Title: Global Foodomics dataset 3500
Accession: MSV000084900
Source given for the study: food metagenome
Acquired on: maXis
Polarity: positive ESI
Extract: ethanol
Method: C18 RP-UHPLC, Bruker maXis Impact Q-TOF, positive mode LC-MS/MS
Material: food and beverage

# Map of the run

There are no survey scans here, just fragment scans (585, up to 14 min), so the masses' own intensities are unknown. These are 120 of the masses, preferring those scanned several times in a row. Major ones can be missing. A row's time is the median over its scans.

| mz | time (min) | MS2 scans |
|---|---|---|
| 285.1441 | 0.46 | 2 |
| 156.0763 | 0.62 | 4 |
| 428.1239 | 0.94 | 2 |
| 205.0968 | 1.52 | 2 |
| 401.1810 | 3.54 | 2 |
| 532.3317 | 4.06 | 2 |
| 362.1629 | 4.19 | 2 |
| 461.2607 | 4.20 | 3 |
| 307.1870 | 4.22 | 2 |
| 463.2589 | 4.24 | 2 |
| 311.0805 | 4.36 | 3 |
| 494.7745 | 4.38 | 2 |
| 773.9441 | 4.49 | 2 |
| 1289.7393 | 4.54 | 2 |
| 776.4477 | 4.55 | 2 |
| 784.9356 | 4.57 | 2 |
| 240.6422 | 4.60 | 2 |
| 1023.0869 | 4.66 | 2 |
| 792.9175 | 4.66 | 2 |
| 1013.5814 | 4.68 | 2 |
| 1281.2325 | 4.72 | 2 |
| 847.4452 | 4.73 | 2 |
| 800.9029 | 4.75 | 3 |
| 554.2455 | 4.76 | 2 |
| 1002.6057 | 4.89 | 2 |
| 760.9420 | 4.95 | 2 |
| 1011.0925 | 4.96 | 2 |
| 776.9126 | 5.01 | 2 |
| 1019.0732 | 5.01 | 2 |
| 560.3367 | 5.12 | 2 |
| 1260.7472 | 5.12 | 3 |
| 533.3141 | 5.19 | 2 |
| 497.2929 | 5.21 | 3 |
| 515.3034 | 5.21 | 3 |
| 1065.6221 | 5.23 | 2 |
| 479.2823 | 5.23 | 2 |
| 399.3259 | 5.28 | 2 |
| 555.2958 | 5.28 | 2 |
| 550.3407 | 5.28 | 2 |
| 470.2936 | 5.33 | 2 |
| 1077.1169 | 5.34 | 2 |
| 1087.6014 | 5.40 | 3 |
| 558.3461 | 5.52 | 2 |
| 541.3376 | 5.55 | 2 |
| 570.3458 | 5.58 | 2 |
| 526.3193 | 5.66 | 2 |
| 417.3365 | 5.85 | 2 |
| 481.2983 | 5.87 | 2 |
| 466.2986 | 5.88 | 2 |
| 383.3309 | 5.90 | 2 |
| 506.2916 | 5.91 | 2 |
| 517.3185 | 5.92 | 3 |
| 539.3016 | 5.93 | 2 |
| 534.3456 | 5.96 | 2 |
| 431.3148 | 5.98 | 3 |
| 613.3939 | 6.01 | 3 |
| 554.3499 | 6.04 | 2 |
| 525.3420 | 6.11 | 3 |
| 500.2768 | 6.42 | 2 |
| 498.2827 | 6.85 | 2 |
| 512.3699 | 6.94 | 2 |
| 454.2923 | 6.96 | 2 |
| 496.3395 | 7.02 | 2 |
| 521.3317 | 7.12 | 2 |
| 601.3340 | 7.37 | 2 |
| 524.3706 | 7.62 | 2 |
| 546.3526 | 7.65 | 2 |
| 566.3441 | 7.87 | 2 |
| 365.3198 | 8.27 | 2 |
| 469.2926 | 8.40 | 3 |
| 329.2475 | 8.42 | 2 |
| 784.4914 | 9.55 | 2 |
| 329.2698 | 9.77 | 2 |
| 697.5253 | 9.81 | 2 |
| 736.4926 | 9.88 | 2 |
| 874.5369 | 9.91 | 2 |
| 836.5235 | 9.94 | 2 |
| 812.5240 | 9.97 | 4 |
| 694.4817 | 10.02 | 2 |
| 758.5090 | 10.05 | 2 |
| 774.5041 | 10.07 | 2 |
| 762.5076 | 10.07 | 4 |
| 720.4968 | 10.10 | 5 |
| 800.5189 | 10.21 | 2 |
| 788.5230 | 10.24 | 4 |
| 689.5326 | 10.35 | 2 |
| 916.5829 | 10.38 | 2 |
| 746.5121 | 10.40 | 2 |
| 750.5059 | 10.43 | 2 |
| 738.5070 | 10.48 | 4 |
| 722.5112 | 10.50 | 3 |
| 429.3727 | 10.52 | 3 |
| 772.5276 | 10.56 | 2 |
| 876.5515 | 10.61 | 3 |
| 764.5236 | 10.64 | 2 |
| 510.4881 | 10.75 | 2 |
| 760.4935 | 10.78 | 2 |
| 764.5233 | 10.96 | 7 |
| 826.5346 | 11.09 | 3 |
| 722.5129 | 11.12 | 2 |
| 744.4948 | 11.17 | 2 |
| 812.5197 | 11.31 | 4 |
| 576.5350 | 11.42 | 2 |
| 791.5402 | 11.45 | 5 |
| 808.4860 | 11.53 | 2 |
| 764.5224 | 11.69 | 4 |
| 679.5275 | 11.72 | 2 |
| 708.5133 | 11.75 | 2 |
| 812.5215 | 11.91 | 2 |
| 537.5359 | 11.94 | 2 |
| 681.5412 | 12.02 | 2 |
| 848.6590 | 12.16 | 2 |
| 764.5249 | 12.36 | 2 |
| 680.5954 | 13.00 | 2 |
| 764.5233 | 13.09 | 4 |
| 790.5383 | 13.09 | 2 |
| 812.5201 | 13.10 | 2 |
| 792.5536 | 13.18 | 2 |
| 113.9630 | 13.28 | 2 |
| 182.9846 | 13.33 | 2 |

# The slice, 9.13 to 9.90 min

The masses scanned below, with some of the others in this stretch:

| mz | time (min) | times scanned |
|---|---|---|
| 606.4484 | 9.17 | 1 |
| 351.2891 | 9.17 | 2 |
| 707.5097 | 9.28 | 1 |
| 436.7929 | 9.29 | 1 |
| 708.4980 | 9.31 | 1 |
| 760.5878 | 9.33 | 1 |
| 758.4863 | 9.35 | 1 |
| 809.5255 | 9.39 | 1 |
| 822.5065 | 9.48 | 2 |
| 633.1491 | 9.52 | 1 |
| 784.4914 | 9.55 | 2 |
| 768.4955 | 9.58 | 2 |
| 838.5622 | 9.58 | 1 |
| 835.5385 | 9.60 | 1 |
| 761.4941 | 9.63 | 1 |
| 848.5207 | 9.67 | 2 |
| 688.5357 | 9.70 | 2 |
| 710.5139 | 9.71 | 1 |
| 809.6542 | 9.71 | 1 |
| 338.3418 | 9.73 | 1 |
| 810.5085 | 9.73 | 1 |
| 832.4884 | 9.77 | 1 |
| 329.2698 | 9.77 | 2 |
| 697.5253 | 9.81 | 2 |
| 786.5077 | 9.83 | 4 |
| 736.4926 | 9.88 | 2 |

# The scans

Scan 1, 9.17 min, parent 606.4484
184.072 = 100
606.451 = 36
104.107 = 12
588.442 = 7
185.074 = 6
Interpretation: Level 3: LPC 24:1 | C32H64NO7P | [M+H]+.
Annotated peaks:
- 104.107 C5H14NO+
- 606.451 C32H65NO7P+ precursor

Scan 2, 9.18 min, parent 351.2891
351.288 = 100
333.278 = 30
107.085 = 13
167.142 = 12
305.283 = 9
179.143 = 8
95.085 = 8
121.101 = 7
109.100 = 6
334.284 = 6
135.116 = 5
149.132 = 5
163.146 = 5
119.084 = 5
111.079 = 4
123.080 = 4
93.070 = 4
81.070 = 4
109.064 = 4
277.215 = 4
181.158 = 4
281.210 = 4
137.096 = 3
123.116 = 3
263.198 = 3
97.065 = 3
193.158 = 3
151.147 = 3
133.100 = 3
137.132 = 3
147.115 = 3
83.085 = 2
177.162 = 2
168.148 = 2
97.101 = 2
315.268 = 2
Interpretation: [M+H]+ of C22H38O3; a weak lead is 3,4-Dimethyl-5-pentyl-2-furanundecanoic acid, CCCCCc1oc(CCCCCCCCCCC(=O)O)c(C)c1C or something close to it.
Chance of each structure for C22H38O3 [M+H]+:
- 41% 3,4-Dimethyl-5-pentyl-2-furanundecanoic acid, CCCCCc1oc(CCCCCCCCCCC(=O)O)c(C)c1C
- 4% 11-(5-hexyl-4-methylfuran-2-yl)undecanoic acid, CCCCCCc1oc(CCCCCCCCCCC(=O)O)cc1C
- 55% not listed
Annotated peaks:
- 81.070 C6H9+
- 83.085 C6H11+
- 93.070 C7H9+
- 95.085 C7H11+
- 97.065 C6H9O+
- 97.101 C7H13+
- 107.085 C8H11+
- 109.064 C7H9O+
- 109.100 C8H13+
- 119.084 C9H11+
- 121.101 C9H13+
- 123.080 C8H11O+
- 123.116 C9H15+
- 133.100 C10H13+
- 135.116 C10H15+
- 137.096 C9H13O+
- 137.132 C10H17+
- 147.115 C11H15+
- 149.132 C11H17+
- 151.147 C11H19+
- 167.142 C11H19O+
- 179.143 C12H19O+
- 181.158 C12H21O+
- 193.158 C13H21O+
- 277.215 C18H29O2+ (loss of C4H10O)
- 281.210 C17H29O3+ (loss of C5H10)
- 305.283 C21H37O+ (loss of CH2O2)
- 315.268 C22H35O+ (loss of 2 H2O)
- 333.278 C22H37O2+ (loss of H2O)
- 334.284 C22H38O2+•
- 351.288 C22H39O3+ precursor

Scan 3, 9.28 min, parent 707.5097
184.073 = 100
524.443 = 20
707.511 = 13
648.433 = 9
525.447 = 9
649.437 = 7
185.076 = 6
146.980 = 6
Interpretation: The ion is C38H73N2NaO6P+.
Annotated peaks:
- 648.433 C35H64NNaO6P+ (loss of C3H9N)
- 707.511 C38H73N2NaO6P+ precursor

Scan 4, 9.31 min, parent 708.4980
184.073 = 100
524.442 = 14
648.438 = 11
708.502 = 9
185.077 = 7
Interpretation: Tentatively the lipid LPC 32:6 (C40H70NO7P, [M+H]+). A better scan would help confirm this.
Annotated peaks:
- 648.438 C37H63NO6P+ (loss of C3H8O)

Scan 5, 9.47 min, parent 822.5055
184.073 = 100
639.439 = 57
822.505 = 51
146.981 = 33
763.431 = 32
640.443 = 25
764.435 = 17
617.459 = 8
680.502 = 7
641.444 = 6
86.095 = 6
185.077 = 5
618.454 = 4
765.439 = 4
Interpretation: The ion is C46H74NNaO8P+. Likely class: Glycerophospholipids.
Annotated peaks:
- 86.095 C5H12N+
- 146.981 C2H5NaO4P+
- 639.439 C43H59O4+
- 763.431 C43H65NaO8P+ (loss of C3H9N)
- 764.435 C43H66NaO8P+•
- 822.505 C46H74NNaO8P+ precursor

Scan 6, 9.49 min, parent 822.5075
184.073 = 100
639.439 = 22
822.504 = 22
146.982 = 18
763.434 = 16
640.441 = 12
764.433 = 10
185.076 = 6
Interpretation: The ion is C46H74NNaO8P+. Likely class: Glycerophospholipids.
Annotated peaks:
- 146.982 C2H5NaO4P+
- 639.439 C43H59O4+
- 640.441 C37H64NNaO4P+
- 822.504 C46H74NNaO8P+ precursor

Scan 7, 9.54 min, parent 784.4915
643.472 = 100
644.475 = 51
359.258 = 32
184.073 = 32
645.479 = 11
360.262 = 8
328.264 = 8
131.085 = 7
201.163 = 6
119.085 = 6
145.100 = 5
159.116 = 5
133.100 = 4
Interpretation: The ion is C45H71NO8P+. Likely class: Glycerophospholipids.
Annotated peaks:
- 119.085 C9H11+
- 131.085 C10H11+
- 133.100 C10H13+
- 145.100 C11H13+
- 159.116 C12H15+
- 201.163 C15H21+
- 359.258 C23H35O3+
- 643.472 C43H63O4+
- 644.475 C39H67NO4P+

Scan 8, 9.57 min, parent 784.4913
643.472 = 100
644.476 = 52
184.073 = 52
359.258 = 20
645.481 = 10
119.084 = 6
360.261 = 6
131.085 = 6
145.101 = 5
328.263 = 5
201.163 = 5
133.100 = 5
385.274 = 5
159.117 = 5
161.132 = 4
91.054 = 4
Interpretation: The ion is C45H71NO8P+. Likely class: Glycerophospholipids.
Annotated peaks:
- 91.054 C7H7+
- 119.084 C9H11+
- 131.085 C10H11+
- 133.100 C10H13+
- 145.101 C11H13+
- 159.117 C12H15+
- 161.132 C12H17+
- 201.163 C15H21+
- 328.263 C22H34NO+
- 359.258 C23H35O3+
- 385.274 C25H37O3+
- 643.472 C39H66NO4P+•
- 644.476 C39H67NO4P+

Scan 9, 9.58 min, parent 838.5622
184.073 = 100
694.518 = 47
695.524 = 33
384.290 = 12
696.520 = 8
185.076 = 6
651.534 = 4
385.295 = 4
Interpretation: Tentatively the lipid PC 38:6;O2 (C46H80NO10P, [M+H]+). A better scan would help confirm this.
Annotated peaks:
- 651.534 C43H71O4+
- 695.524 C44H71O6+

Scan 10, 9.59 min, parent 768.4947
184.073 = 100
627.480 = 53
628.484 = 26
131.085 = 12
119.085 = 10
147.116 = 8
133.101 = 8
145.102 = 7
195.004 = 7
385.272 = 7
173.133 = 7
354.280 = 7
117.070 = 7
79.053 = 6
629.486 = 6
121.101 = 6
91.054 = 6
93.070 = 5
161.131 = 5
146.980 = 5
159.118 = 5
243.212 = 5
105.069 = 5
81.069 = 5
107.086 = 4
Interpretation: Ion formula probably C45H71NO7P+. Likely class: Glycerophospholipids.
Annotated peaks:
- 81.069 C6H9+
- 91.054 C7H7+
- 93.070 C7H9+
- 105.069 C8H9+
- 107.086 C8H11+
- 117.070 C9H9+
- 119.085 C9H11+
- 121.101 C9H13+
- 131.085 C10H11+
- 133.101 C10H13+
- 147.116 C11H15+
- 161.131 C12H17+
- 173.133 C13H17+
- 195.004 C5H8O6P+
- 385.272 C25H37O3+

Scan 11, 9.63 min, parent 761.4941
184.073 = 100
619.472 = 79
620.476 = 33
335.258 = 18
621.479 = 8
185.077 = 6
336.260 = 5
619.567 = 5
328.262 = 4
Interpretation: Ion formula probably C43H71NO8P+. The selected precursor is its M+1 isotope peak.

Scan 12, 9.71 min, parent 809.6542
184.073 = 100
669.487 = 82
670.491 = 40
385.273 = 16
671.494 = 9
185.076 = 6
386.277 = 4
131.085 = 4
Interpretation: Tentatively the lipid SM 42:4;O2 (C47H89N2O6P, [M+H]+). Much of the strong signal is not assigned to this ion.

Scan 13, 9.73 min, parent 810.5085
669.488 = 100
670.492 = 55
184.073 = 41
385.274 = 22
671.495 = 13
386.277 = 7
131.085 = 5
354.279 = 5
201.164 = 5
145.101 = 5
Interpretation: The ion is C47H73NO8P+. Likely class: Glycerophospholipids.
Annotated peaks:
- 131.085 C10H11+
- 145.101 C11H13+
- 201.164 C15H21+
- 385.274 C25H37O3+
- 669.488 C41H68NO4P+•
- 670.492 C41H69NO4P+

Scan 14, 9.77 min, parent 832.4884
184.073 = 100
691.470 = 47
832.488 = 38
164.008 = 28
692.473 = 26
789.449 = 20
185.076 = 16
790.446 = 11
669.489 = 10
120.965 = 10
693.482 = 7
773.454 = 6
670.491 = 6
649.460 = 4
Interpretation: The ion is C47H72NNaO8P+. Likely class: Glycerophospholipids.
Annotated peaks:
- 164.008 C2H8NNaO4P+
- 692.473 C41H68NNaO4P+
- 773.454 C47H66O7P+
- 832.488 C47H72NNaO8P+ precursor

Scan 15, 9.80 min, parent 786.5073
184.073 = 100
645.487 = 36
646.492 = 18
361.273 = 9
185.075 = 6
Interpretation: The ion is C45H73NO8P+. Likely class: Glycerophospholipids.
Annotated peaks:
- 361.273 C23H37O3+
- 645.487 C43H65O4+
- 646.492 C39H69NO4P+

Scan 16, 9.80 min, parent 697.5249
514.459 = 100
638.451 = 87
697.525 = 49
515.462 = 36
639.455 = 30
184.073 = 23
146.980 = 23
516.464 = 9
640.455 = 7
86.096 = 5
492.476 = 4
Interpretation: [M+Na]+ of SM 32:1;O2, C37H75N2O6P.
Annotated peaks:
- 86.096 C5H12N+
- 492.476 C32H62NO2+
- 638.451 C34H66NNaO6P+ (loss of C3H9N)
- 697.525 C37H75N2NaO6P+ precursor

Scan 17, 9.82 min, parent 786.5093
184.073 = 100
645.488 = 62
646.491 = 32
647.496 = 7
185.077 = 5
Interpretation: The ion is C45H73NO8P+. Likely class: Glycerophospholipids.
Annotated peaks:
- 645.488 C39H68NO4P+•
- 646.491 C39H69NO4P+

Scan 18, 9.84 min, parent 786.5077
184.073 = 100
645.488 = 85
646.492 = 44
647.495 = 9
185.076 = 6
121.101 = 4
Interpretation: The ion is C45H73NO8P+. Likely class: Glycerophospholipids.
Annotated peaks:
- 121.101 C9H13+
- 646.492 C39H69NO4P+

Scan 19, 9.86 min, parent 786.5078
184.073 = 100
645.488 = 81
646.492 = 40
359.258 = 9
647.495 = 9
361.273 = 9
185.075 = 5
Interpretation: The ion is C45H73NO8P+. Likely class: Glycerophospholipids.
Annotated peaks:
- 359.258 C23H35O3+
- 361.273 C23H37O3+

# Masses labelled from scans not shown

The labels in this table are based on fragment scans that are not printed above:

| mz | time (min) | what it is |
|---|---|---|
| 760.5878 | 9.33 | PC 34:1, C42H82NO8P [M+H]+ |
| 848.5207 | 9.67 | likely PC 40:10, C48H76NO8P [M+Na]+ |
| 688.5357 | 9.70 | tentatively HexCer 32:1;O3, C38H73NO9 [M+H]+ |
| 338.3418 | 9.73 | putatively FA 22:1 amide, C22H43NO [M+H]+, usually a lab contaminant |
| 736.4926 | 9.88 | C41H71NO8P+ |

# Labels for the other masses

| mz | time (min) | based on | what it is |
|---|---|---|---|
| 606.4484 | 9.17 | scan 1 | LPC 24:1, C32H64NO7P [M+H]+ |
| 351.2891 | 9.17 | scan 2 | tentatively 3,4-Dimethyl-5-pentyl-2-furanundecanoic acid or an isomer, C22H38O3 [M+H]+ |
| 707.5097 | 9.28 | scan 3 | C38H73N2NaO6P+ |
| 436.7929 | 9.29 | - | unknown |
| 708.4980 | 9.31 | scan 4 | tentatively LPC 32:6, C40H70NO7P [M+H]+ |
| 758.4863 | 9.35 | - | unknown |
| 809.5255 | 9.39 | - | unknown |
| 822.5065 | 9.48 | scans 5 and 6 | C46H74NNaO8P+ |
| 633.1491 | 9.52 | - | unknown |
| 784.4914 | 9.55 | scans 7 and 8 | C45H71NO8P+ |
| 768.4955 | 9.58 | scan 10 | tentatively C45H71NO7P+ |
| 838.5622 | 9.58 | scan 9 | tentatively PC 38:6;O2, C46H80NO10P [M+H]+ |
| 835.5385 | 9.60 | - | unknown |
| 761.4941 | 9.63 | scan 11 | perhaps an isotope peak of C43H71NO8P+ |
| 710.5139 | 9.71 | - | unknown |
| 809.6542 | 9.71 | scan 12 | tentatively SM 42:4;O2, C47H89N2O6P [M+H]+ (the spectrum may be mixed) |
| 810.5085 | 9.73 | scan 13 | C47H73NO8P+ |
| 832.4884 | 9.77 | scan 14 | C47H72NNaO8P+ |
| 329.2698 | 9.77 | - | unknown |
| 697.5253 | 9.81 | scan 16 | SM 32:1;O2, C37H75N2O6P [M+Na]+ |
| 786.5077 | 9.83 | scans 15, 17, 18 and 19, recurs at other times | C45H73NO8P+ (perhaps background, or a peak's tail) |